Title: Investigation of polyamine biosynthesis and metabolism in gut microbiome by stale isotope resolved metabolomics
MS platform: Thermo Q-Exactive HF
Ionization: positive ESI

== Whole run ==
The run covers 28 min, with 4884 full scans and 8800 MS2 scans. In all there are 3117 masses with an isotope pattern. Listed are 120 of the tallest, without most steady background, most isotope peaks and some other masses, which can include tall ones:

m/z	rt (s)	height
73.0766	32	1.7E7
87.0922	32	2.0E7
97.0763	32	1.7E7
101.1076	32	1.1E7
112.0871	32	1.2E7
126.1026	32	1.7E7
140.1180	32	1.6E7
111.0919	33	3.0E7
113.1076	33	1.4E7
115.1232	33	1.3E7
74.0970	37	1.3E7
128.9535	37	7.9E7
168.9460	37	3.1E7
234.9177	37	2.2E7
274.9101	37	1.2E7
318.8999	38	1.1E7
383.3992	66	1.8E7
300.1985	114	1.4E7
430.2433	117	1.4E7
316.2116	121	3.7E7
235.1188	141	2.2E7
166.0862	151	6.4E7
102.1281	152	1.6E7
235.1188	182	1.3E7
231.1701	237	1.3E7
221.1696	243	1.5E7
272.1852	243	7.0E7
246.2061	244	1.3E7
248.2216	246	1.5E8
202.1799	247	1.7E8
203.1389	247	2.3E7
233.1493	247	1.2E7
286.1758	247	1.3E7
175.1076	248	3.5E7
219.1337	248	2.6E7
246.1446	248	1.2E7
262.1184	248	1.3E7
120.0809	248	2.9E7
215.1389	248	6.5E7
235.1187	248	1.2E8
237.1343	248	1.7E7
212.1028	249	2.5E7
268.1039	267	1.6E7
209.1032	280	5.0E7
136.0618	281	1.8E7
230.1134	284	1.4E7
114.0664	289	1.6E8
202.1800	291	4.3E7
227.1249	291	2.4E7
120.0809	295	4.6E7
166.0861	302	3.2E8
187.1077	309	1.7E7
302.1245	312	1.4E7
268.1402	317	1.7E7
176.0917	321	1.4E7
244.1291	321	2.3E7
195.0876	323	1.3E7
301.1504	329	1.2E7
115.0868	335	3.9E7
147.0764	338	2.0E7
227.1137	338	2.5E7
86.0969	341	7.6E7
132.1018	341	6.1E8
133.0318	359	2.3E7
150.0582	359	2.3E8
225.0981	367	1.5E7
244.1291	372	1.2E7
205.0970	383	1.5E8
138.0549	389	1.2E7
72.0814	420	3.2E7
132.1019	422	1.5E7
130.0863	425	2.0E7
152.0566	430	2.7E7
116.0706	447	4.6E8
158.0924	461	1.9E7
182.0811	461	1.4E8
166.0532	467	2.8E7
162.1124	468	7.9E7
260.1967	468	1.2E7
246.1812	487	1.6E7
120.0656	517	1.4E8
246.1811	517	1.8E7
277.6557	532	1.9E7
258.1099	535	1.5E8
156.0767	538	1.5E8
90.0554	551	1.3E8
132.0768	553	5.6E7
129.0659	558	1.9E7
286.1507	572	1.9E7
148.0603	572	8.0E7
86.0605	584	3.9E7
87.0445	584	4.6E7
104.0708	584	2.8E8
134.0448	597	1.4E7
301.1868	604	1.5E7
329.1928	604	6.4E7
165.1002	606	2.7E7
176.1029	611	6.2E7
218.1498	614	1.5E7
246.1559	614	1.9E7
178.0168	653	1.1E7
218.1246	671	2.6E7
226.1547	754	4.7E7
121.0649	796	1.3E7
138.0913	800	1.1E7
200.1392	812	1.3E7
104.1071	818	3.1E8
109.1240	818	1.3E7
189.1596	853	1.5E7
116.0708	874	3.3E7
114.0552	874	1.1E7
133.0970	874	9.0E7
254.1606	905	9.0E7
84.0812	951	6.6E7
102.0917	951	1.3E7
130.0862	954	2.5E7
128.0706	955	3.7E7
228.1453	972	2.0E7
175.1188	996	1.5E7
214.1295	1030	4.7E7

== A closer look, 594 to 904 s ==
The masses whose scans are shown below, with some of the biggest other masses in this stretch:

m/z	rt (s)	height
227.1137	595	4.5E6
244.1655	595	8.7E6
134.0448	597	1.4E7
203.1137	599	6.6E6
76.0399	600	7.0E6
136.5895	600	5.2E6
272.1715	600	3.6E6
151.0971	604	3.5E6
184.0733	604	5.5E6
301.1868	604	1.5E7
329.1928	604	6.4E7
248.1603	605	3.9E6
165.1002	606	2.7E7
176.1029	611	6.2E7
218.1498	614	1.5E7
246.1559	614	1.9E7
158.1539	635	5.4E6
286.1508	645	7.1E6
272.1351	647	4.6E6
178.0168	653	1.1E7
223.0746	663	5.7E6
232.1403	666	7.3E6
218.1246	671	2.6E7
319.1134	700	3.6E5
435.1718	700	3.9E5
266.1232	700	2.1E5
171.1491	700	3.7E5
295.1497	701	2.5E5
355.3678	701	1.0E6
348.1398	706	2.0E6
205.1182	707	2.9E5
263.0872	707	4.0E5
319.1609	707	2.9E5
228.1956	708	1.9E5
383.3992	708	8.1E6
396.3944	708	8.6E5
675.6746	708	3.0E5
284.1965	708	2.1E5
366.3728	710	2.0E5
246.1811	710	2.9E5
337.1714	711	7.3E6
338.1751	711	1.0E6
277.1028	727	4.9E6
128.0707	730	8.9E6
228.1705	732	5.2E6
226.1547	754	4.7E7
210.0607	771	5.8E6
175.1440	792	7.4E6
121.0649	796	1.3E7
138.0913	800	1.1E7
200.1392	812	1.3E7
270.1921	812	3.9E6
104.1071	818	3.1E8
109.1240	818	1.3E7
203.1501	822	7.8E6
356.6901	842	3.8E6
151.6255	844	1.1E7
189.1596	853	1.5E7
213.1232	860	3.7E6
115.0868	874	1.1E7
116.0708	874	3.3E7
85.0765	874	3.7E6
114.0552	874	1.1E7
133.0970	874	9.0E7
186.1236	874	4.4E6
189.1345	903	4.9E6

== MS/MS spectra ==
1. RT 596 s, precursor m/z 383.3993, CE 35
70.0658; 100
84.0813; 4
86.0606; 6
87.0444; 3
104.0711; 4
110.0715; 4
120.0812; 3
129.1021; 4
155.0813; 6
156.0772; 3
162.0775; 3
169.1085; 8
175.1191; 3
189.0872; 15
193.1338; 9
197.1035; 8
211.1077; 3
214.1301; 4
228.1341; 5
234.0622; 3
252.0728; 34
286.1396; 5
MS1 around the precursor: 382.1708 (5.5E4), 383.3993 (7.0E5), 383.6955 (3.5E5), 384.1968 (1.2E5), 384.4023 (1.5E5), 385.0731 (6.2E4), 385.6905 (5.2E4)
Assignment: Composition C24H51N2O+; not identified further. Another ion of the same compound would help confirm this.
Peak assignments:
70.0658 C4H8N+
84.0813 C5H10N+
86.0606 C4H8NO+

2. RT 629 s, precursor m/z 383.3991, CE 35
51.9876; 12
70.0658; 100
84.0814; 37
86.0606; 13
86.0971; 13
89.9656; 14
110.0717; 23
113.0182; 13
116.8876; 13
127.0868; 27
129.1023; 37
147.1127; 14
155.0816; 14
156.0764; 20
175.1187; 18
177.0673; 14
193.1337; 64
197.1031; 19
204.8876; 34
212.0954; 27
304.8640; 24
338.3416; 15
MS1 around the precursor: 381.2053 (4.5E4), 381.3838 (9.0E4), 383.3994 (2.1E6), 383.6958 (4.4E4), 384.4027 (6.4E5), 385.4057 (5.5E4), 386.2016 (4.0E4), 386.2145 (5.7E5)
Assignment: Best ion formula, uncertain: C24H51N2O+. Another ion of the same compound would help confirm this.

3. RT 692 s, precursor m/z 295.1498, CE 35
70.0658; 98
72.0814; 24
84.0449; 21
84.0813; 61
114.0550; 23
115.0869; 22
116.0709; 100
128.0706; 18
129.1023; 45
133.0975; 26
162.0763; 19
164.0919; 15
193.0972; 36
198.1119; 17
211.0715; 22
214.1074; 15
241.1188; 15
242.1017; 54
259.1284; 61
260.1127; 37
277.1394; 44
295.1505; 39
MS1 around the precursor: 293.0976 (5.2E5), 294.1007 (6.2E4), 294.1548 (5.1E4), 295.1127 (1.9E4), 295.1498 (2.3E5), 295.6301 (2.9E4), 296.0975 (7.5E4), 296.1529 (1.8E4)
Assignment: Likely formula C11H22N2O7 ([M+H]+, ion C11H23N2O7+). Likely class: Carboxylic acids and derivatives.
Peak assignments:
70.0658 C4H8N+
72.0814 C4H10N+
84.0449 C4H6NO+
84.0813 C5H10N+
114.0550 C5H8NO2+
115.0869 C5H11N2O+
116.0709 C5H10NO2+
128.0706 C6H10NO2+
129.1023 C6H13N2O+
133.0975 C5H13N2O2+
162.0763 C6H12NO4+
164.0919 C6H14NO4+
193.0972 C10H13N2O2+
211.0715 C9H11N2O4+
214.1074 C10H16NO4+
241.1188 C11H17N2O4+
260.1127 C11H18NO6+
277.1394 C11H21N2O6+
295.1505 C11H23N2O7+ precursor
Chance of each structure for C11H22N2O7 [M+H]+:
NCCCC(NCC(=O)C(O)C(O)C(O)CO)C(=O)O: 12%
NC(CCCNCC(=O)C(O)C(O)C(O)CO)C(=O)O (in silico): 8%
none of these: 80%

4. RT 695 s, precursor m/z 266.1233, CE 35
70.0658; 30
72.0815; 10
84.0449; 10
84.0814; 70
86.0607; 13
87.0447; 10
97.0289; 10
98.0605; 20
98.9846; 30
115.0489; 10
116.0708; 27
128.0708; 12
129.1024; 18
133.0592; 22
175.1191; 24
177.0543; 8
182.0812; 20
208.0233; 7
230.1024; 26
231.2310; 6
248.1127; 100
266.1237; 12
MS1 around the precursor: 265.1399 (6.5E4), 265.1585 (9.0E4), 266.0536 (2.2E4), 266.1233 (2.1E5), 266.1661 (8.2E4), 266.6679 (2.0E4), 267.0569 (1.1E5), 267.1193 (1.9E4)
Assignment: Likely formula C10H19NO7 ([M+H]+, ion C10H20NO7+).
Peak assignments:
70.0658 C4H8N+
72.0815 C4H10N+
84.0449 C4H6NO+
84.0814 C5H10N+
86.0607 C4H8NO+
87.0447 C4H7O2+
97.0289 C5H5O2+
98.0605 C5H8NO+
116.0708 C5H10NO2+
128.0708 C6H10NO2+
177.0543 C10H9O3+
182.0812 C9H12NO3+
230.1024 C10H16NO5+
248.1127 C10H18NO6+
266.1237 C10H20NO7+ precursor
Chance of each structure for C10H19NO7 [M+H]+:
1-[(3-carboxypropyl)amino]-1-deoxy-fructofuranose, O=C(O)CCCNCC1(O)OC(CO)C(O)C1O: 14%
O=CC(NCCCC(=O)O)C(O)C(O)C(O)CO (in silico): 6%
O=C(O)CCCNCC(=O)C(O)C(O)C(O)CO: 6%
none of these: 74%

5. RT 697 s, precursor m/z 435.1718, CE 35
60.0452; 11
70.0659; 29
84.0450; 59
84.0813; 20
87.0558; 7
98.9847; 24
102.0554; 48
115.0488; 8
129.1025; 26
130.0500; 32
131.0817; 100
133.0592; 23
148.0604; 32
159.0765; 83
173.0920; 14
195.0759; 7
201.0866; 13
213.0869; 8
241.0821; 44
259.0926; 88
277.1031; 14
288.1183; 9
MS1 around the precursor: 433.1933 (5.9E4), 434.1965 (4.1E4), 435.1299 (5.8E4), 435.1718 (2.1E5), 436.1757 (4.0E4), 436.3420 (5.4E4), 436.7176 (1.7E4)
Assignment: Likely formula C16H26N4O10 ([M+H]+, ion C16H27N4O10+). Likely class: Polypeptides.
Peak assignments:
60.0452 C2H6NO+
70.0659 C4H8N+
84.0450 C4H6NO+
84.0813 C5H10N+
87.0558 C3H7N2O+
102.0554 C4H8NO2+
129.1025 C6H13N2O+
130.0500 C5H8NO3+
131.0817 C5H11N2O2+
148.0604 C5H10NO4+
159.0765 C6H11N2O3+
173.0920 C7H13N2O3+
201.0866 C8H13N2O4+
213.0869 C9H13N2O4+
241.0821 C10H13N2O5+
259.0926 C10H15N2O6+
277.1031 C10H17N2O7+
Chance of each structure for C16H26N4O10 [M+H]+:
CC(NC(=O)C(N)CO)C(=O)NC(CCC(=O)O)C(=O)NC(CCC(=O)O)C(=O)O (in silico): 13%
none of these: 87%

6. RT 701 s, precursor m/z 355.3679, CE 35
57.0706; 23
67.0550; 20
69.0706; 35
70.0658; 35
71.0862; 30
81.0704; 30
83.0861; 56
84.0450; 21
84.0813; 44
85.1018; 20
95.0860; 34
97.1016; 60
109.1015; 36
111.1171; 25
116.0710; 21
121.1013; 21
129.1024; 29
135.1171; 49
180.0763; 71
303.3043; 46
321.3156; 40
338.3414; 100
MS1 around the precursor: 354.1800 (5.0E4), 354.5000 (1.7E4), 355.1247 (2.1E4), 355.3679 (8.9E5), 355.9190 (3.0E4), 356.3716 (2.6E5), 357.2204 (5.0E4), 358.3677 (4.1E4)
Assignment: Composition C22H47N2O+; not identified further.
Peak assignments:
57.0706 C4H9+
67.0550 C5H7+
69.0706 C5H9+
70.0658 C4H8N+
71.0862 C5H11+
81.0704 C6H9+
83.0861 C6H11+
84.0450 C4H6NO+
84.0813 C5H10N+
85.1018 C6H13+
95.0860 C7H11+
97.1016 C7H13+
109.1015 C8H13+
111.1171 C8H15+
121.1013 C9H13+
129.1024 C6H13N2O+
135.1171 C10H15+

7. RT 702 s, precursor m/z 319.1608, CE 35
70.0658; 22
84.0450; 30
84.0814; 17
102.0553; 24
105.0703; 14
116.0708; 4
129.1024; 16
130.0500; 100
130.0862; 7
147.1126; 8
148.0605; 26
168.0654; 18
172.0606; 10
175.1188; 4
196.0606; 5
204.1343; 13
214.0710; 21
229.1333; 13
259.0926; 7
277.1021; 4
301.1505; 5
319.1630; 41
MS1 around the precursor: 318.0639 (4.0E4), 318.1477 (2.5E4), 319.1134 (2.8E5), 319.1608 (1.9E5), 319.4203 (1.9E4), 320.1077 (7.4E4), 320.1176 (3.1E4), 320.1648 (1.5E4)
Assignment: Likely formula C12H22N4O6 ([M+H]+, ion C12H23N4O6+).
Peak assignments:
70.0658 C4H8N+
84.0450 C4H6NO+
84.0814 C5H10N+
102.0553 C4H8NO2+
105.0703 C8H9+
116.0708 C5H10NO2+
129.1024 C6H13N2O+
130.0500 C5H8NO3+
130.0862 C6H12NO2+
147.1126 C6H15N2O2+
148.0605 C5H10NO4+
168.0654 C8H10NO3+
172.0606 C7H10NO4+
175.1188 C6H15N4O2+
196.0606 C9H10NO4+
204.1343 C8H18N3O3+
214.0710 C9H12NO5+
259.0926 C10H15N2O6+
301.1505 C12H21N4O5+
319.1630 C12H23N4O6+ precursor
Chance of each structure for C12H22N4O6 [M+H]+:
aspartylglycyllysine, NCCCCC(NC(=O)CNC(=O)C(N)CC(=O)O)C(=O)O: 24%
none of these: 76%

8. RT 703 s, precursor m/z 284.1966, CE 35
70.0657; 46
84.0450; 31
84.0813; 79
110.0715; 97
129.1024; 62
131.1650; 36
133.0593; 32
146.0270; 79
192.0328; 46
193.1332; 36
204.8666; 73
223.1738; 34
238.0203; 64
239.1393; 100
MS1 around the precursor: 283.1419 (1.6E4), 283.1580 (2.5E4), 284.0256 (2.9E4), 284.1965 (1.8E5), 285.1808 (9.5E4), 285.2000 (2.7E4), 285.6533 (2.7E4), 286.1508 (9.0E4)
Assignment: Best ion formula, uncertain: C14H26N3O3+.
Peak assignments:
70.0657 C4H8N+
84.0450 C4H6NO+
84.0813 C5H10N+
110.0715 C5H8N3+
129.1024 C6H13N2O+
193.1332 C11H17N2O+
239.1393 C12H19N2O3+

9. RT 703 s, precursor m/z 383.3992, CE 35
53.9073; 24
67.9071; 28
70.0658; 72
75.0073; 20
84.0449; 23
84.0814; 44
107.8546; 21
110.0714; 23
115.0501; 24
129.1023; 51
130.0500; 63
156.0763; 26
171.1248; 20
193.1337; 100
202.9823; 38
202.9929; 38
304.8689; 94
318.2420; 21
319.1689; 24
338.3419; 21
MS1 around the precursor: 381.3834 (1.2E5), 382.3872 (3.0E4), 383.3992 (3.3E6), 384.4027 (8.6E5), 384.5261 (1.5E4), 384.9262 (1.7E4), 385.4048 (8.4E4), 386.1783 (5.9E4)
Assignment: Best ion formula, uncertain: C24H51N2O+. Another ion of the same compound would help confirm this. Much of the strong signal is not assigned to this ion.

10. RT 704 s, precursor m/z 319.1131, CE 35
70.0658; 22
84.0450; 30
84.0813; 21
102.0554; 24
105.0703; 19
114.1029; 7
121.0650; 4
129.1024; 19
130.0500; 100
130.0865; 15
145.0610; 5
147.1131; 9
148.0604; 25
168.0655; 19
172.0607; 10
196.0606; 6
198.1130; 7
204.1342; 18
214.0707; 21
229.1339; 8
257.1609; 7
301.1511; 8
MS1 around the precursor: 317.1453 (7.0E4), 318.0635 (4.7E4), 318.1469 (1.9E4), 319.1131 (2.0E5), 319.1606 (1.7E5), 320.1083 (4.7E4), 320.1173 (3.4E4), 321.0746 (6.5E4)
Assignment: Likely formula C12H18N2O8 ([M+H]+, ion C12H19N2O8+). Likely class: Carboxylic acids and derivatives.
Peak assignments:
70.0658 C4H8N+
84.0450 C4H6NO+
84.0813 C5H10N+
102.0554 C4H8NO2+
105.0703 C8H9+
121.0650 C8H9O+
129.1024 C6H13N2O+
130.0500 C5H8NO3+
130.0865 C6H12NO2+
145.0610 C5H9N2O3+
147.1131 C6H15N2O2+
148.0604 C5H10NO4+
168.0655 C8H10NO3+
172.0607 C7H10NO4+
196.0606 C9H10NO4+
198.1130 C10H16NO3+
214.0707 C9H12NO5+

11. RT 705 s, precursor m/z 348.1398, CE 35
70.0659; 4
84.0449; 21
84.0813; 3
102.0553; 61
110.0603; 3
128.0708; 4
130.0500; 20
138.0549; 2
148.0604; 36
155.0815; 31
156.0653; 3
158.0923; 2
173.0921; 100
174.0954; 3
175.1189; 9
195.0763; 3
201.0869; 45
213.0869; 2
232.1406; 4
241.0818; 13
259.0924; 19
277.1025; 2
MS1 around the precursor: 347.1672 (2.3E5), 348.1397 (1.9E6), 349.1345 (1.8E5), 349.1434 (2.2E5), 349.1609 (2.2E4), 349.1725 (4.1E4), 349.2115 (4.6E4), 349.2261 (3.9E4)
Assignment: Likely formula C13H21N3O8 ([M+H]+, ion C13H22N3O8+).
Peak assignments:
70.0659 C4H8N+
84.0449 C4H6NO+
102.0553 C4H8NO2+
130.0500 C5H8NO3+
148.0604 C5H10NO4+
155.0815 C7H11N2O2+
173.0921 C7H13N2O3+
201.0869 C8H13N2O4+
241.0818 C10H13N2O5+
259.0924 C10H15N2O6+
Chance of each structure for C13H21N3O8 [M+H]+:
Ala-Glu-Glu, CC(N)C(=O)NC(CCC(=O)O)C(=O)NC(CCC(=O)O)C(=O)O: 7%
Glu-Ala-Glu, CC(NC(=O)C(N)CCC(=O)O)C(=O)NC(CCC(=O)O)C(=O)O: 5%
none of these: 88%

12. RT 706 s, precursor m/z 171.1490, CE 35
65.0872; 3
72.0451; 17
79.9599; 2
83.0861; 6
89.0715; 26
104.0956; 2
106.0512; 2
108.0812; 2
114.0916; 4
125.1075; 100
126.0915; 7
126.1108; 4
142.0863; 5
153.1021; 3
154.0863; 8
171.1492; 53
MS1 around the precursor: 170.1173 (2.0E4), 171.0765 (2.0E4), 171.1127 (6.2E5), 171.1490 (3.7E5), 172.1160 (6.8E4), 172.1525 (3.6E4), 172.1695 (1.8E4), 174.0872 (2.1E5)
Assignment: Likely formula C9H18N2O ([M+H]+, ion C9H19N2O+). The spectrum may be mixed.
Peak assignments:
72.0451 C3H6NO+
83.0861 C6H11+
89.0715 C3H9N2O+
114.0916 C6H12NO+
125.1075 C7H13N2+
126.0915 C7H12NO+
171.1492 C9H19N2O+ precursor

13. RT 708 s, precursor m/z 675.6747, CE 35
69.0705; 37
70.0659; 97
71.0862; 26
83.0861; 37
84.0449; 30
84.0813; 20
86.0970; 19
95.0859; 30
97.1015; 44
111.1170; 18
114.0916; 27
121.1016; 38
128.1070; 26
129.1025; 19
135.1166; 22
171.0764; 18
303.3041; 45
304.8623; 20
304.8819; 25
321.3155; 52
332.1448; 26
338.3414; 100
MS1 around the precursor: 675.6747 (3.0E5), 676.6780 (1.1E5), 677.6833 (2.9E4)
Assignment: Possibly a dimer of the ion at 338.3414. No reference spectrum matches. No formula scored well. By mass alone: 171.0764 C7H11N2O3+, 129.1025 C6H13N2O+, 128.1070 C7H14NO+, 121.1016 C9H13+, 114.0916 C6H12NO+, 111.1170 C8H15+, 97.1015 C7H13+, 95.0859 C7H11+, 86.0970 C5H12N+, 84.0813 C5H10N+, 84.0449 C4H6NO+, 83.0861 C6H11+, 71.0862 C5H11+, 69.0705 C5H9+. Commonly read as 86.0970 (leucine or isoleucine immonium), 84.0813 (lysine or pipecolate immonium), 84.0449 (glutamate or glutamine fragment), though other structures fit.

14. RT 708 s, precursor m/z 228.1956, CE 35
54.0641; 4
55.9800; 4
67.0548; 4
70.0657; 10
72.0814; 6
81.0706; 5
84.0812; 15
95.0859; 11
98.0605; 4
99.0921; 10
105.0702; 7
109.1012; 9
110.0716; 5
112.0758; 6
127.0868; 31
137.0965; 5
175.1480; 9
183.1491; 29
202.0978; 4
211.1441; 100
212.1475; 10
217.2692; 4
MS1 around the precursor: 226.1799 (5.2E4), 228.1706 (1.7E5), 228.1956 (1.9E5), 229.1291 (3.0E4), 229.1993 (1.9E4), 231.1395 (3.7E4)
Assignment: Best ion formula, uncertain: C13H26NO2+. Much of the strong signal is not assigned to this ion.

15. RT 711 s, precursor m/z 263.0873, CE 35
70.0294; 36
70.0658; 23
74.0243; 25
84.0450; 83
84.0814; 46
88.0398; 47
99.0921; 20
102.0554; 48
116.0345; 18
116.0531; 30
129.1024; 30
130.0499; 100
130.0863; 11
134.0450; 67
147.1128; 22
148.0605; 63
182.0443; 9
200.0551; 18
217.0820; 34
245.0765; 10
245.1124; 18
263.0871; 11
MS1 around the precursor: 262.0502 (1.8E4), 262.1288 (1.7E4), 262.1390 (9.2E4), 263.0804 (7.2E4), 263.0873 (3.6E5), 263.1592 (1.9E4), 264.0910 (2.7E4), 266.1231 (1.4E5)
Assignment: Likely formula C9H14N2O7 ([M+H]+, ion C9H15N2O7+).
Peak assignments:
70.0294 C3H4NO+
70.0658 C4H8N+
74.0243 C2H4NO2+
84.0450 C4H6NO+
84.0814 C5H10N+
88.0398 C3H6NO2+
99.0921 C5H11N2+
102.0554 C4H8NO2+
116.0345 C4H6NO3+
129.1024 C6H13N2O+
130.0499 C5H8NO3+
130.0863 C6H12NO2+
134.0450 C4H8NO4+
147.1128 C6H15N2O2+
148.0605 C5H10NO4+
182.0443 C8H8NO4+
200.0551 C8H10NO5+
217.0820 C8H13N2O5+
245.0765 C9H13N2O6+
263.0871 C9H15N2O7+ precursor

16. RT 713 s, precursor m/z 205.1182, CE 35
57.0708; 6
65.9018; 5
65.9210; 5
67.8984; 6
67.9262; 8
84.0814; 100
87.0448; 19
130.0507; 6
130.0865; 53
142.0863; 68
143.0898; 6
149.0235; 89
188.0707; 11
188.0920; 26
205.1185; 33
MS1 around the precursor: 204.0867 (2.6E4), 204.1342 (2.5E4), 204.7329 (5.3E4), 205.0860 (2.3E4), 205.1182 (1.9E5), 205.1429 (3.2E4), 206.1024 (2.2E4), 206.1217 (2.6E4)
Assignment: Likely formula C8H16N2O4 ([M+H]+, ion C8H17N2O4+). Likely class: Carboxylic acids and derivatives.
Peak assignments:
57.0708 C4H9+
84.0814 C5H10N+
87.0448 C4H7O2+
130.0507 C5H8NO3+
130.0865 C6H12NO2+
142.0863 C7H12NO2+
188.0920 C8H14NO4+
205.1185 C8H17N2O4+ precursor
Chance of each structure for C8H16N2O4 [M+H]+:
CML - carboxymethyl lysine, NC(CCCCNCC(=O)O)C(=O)O: 26%
none of these: 74%

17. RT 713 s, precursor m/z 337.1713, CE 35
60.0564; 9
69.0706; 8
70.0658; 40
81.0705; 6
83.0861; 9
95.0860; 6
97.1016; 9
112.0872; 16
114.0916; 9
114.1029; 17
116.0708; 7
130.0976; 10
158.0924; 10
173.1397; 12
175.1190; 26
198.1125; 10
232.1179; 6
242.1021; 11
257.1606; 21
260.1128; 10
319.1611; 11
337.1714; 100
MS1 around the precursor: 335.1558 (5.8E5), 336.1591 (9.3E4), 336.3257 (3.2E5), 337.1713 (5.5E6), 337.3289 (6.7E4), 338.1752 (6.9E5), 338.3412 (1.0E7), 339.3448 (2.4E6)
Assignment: Likely formula C12H24N4O7 ([M+H]+, ion C12H25N4O7+).
Peak assignments:
69.0706 C5H9+
70.0658 C4H8N+
81.0705 C6H9+
83.0861 C6H11+
95.0860 C7H11+
97.1016 C7H13+
112.0872 C5H10N3+
114.0916 C6H12NO+
114.1029 C5H12N3+
116.0708 C5H10NO2+
130.0976 C5H12N3O+
158.0924 C6H12N3O2+
173.1397 C7H17N4O+
175.1190 C6H15N4O2+
198.1125 C10H16NO3+
232.1179 C10H18NO5+
242.1021 C11H16NO5+
257.1606 C11H21N4O3+
260.1128 C11H18NO6+
319.1611 C12H23N4O6+
337.1714 C12H25N4O7+ precursor
Chance of each structure for C12H24N4O7 [M+H]+:
N2-Fructopyranosylarginine, N=C(N)NCCCC(NCC1(O)OCC(O)C(O)C1O)C(=O)O: 22%
NC(N)=NCCCC(NCC(=O)C(O)C(O)C(O)CO)C(=O)O: 9%
NC(N)=NCCCC(NC1C(O)OC(CO)C(O)C1O)C(=O)O: 5%
none of these: 64%

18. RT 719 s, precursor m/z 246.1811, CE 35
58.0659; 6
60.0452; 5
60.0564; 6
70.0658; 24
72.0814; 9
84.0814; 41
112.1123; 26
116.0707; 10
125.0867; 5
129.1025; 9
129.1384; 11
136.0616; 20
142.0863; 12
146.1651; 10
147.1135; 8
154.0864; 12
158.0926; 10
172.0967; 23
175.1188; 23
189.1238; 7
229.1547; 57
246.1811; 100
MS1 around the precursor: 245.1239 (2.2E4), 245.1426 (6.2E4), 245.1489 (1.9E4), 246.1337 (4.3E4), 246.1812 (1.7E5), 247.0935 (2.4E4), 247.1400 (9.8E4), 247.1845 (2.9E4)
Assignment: [M+H]+ of C11H23N3O3; a weak lead is N8-succinylspermidine, NCCCNCCCCNC(=O)CCC(=O)O or something close to it.
Peak assignments:
58.0659 C3H8N+
60.0452 C2H6NO+
70.0658 C4H8N+
72.0814 C4H10N+
84.0814 C5H10N+
112.1123 C7H14N+
116.0707 C5H10NO2+
129.1025 C6H13N2O+
129.1384 C7H17N2+
142.0863 C7H12NO2+
146.1651 C7H20N3+
147.1135 C6H15N2O2+
154.0864 C8H12NO2+
158.0926 C6H12N3O2+
172.0967 C8H14NO3+
189.1238 C8H17N2O3+
229.1547 C11H21N2O3+
246.1811 C11H24N3O3+ precursor
Chance of each structure for C11H23N3O3 [M+H]+:
N8-succinylspermidine, NCCCNCCCCNC(=O)CCC(=O)O: 45%
4-[4-aminobutyl(3-aminopropyl)amino]-4-oxobutanoic acid, NCCCCN(CCCN)C(=O)CCC(=O)O: 4%
none of these: 51%

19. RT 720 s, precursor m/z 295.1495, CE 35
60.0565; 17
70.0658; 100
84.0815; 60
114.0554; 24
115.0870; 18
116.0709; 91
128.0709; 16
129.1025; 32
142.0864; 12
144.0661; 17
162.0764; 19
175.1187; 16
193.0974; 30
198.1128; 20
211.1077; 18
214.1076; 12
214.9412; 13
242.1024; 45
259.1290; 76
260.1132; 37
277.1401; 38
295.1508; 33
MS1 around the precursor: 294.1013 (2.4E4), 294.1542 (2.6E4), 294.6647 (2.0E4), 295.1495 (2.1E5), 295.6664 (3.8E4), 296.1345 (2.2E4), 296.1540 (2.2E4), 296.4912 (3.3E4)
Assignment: Likely formula C11H22N2O7 ([M+H]+, ion C11H23N2O7+). Likely class: Carboxylic acids and derivatives.
Peak assignments:
70.0658 C4H8N+
84.0815 C5H10N+
114.0554 C5H8NO2+
115.0870 C5H11N2O+
116.0709 C5H10NO2+
128.0709 C6H10NO2+
129.1025 C6H13N2O+
142.0864 C7H12NO2+
144.0661 C6H10NO3+
162.0764 C6H12NO4+
193.0974 C10H13N2O2+
198.1128 C10H16NO3+
211.1077 C10H15N2O3+
214.1076 C10H16NO4+
242.1024 C11H16NO5+
259.1290 C11H19N2O5+
260.1132 C11H18NO6+
277.1401 C11H21N2O6+
295.1508 C11H23N2O7+ precursor
Chance of each structure for C11H22N2O7 [M+H]+:
NCCCC(NCC(=O)C(O)C(O)C(O)CO)C(=O)O: 12%
NC(CCCNCC(=O)C(O)C(O)C(O)CO)C(=O)O (in silico): 8%
none of these: 80%

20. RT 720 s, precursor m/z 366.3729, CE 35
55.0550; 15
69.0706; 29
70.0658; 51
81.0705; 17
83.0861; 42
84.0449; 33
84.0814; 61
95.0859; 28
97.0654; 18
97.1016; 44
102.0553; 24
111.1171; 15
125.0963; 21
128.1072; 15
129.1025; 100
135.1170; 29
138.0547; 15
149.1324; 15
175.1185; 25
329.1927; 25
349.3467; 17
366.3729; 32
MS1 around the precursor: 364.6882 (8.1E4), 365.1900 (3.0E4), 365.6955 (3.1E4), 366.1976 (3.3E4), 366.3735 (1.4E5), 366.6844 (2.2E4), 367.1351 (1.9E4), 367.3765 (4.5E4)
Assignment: Best ion formula, uncertain: C24H48NO+.
Peak assignments:
55.0550 C4H7+
69.0706 C5H9+
70.0658 C4H8N+
81.0705 C6H9+
83.0861 C6H11+
84.0449 C4H6NO+
84.0814 C5H10N+
95.0859 C7H11+
97.0654 C6H9O+
97.1016 C7H13+
111.1171 C8H15+
125.0963 C8H13O+
128.1072 C7H14NO+
135.1170 C10H15+
149.1324 C11H17+
349.3467 C24H45O+
366.3729 C24H48NO+ precursor

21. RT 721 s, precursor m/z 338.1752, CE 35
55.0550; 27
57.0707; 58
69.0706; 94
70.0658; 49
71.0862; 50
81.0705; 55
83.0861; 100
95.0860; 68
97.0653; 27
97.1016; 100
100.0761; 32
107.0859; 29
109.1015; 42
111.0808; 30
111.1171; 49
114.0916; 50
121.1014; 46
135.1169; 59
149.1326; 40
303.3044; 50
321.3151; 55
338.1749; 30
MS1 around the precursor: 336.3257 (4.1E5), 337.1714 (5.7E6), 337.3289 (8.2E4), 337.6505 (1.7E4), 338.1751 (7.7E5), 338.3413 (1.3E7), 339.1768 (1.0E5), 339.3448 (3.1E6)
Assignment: Best ion formula, uncertain: C12H25N4O7+. The selected precursor is its M+1 isotope peak. The spectrum may be mixed.

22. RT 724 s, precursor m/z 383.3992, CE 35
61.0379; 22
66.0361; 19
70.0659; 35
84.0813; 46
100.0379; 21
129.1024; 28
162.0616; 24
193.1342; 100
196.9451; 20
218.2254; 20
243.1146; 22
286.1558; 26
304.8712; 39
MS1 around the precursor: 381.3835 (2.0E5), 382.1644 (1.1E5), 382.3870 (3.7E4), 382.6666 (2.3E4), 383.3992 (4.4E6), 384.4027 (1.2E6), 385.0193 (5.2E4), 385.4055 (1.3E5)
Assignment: Best ion formula, uncertain: C24H51N2O+. Another ion of the same compound would help confirm this. Much of the strong signal is not assigned to this ion.

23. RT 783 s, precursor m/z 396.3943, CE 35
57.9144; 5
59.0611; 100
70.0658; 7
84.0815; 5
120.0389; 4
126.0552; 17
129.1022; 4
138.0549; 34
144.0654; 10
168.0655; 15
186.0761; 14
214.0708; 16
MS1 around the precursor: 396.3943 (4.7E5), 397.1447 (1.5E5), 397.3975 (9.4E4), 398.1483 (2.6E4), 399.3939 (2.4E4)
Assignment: Composition C24H50N3O+; not identified further. Another ion of the same compound would help confirm this.
Peak assignments:
59.0611 C2H7N2+
70.0658 C4H8N+
84.0815 C5H10N+
129.1022 C6H13N2O+

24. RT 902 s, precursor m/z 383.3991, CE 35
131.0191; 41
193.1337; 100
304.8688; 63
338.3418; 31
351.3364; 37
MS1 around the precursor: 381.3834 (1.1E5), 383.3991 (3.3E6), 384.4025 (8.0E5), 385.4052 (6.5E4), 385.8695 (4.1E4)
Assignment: Best ion formula, uncertain: C24H51N2O+. Much of the strong signal is not assigned to this ion.

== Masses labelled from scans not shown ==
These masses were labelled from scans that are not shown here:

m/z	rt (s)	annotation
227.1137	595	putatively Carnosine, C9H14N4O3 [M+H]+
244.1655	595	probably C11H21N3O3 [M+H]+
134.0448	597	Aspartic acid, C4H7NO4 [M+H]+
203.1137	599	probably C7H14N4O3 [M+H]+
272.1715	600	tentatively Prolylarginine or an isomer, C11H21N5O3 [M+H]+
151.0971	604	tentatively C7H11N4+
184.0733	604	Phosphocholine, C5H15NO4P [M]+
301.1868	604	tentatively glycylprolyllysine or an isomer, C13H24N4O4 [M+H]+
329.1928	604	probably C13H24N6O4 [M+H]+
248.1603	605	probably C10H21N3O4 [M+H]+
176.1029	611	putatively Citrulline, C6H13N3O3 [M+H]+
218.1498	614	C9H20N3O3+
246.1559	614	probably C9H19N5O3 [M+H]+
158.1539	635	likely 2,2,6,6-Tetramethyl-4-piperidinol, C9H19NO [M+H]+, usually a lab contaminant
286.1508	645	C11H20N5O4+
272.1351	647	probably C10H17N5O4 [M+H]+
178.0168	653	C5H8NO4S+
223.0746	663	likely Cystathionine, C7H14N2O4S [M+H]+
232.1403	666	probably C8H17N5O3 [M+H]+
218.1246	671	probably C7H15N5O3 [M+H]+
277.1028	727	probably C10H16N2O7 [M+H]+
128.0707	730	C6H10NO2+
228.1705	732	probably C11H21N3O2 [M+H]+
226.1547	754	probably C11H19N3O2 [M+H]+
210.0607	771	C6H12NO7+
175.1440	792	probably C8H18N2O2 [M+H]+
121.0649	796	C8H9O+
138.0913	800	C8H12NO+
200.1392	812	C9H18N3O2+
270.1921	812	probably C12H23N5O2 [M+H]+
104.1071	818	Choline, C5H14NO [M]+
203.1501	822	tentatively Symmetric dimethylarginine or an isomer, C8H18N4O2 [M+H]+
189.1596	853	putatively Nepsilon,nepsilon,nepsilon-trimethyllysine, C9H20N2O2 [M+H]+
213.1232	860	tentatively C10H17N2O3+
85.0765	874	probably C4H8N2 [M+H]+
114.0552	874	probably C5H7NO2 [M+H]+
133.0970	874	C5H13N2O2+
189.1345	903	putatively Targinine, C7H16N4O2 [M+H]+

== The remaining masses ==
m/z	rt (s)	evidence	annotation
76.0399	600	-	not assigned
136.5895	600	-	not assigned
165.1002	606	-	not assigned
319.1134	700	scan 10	probably C12H18N2O8 [M+H]+
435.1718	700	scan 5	probably C16H26N4O10 [M+H]+
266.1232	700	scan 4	probably C10H19NO7 [M+H]+
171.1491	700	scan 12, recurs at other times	probably C9H18N2O [M+H]+ (the spectrum may be mixed) (perhaps background, or a peak's tail)
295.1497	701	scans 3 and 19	probably C11H22N2O7 [M+H]+
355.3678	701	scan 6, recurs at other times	C22H47N2O+ (perhaps background, or a peak's tail)
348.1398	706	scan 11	probably C13H21N3O8 [M+H]+
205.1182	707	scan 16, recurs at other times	probably C8H16N2O4 [M+H]+ (perhaps background, or a peak's tail)
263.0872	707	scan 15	probably C9H14N2O7 [M+H]+
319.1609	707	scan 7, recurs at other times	probably C12H22N4O6 [M+H]+ (perhaps background, or a peak's tail)
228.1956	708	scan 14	tentatively C13H26NO2+ (the spectrum may be mixed)
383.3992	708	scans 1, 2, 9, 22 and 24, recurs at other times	probably C24H51N2O+ (perhaps background, or a peak's tail)
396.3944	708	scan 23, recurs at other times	probably C24H50N3O+ (perhaps background, or a peak's tail)
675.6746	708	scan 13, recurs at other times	not assigned (perhaps background, or a peak's tail)
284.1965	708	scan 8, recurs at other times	tentatively C14H26N3O3+ (perhaps background, or a peak's tail)
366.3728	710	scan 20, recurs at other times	tentatively C24H48NO+ (perhaps background, or a peak's tail)
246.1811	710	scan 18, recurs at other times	tentatively N8-succinylspermidine or an isomer, C11H23N3O3 [M+H]+ (perhaps background, or a peak's tail)
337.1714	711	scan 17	probably C12H24N4O7 [M+H]+
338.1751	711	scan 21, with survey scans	probably an isotope peak of 337.1714
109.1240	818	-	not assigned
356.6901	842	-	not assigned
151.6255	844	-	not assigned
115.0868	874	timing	probably [M+H-H2O]+ of the molecule that gives 133.0970 (C5H12N2O2)
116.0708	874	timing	probably [M+H-NH3]+ of the molecule that gives 133.0970 (C5H12N2O2)
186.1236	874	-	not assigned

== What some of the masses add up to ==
- At 874 s, 3 masses probably come from one molecule, C5H12N2O2: 133.0970 [M+H]+, 115.0868 [M+H-H2O]+ and 116.0708 [M+H-NH3]+.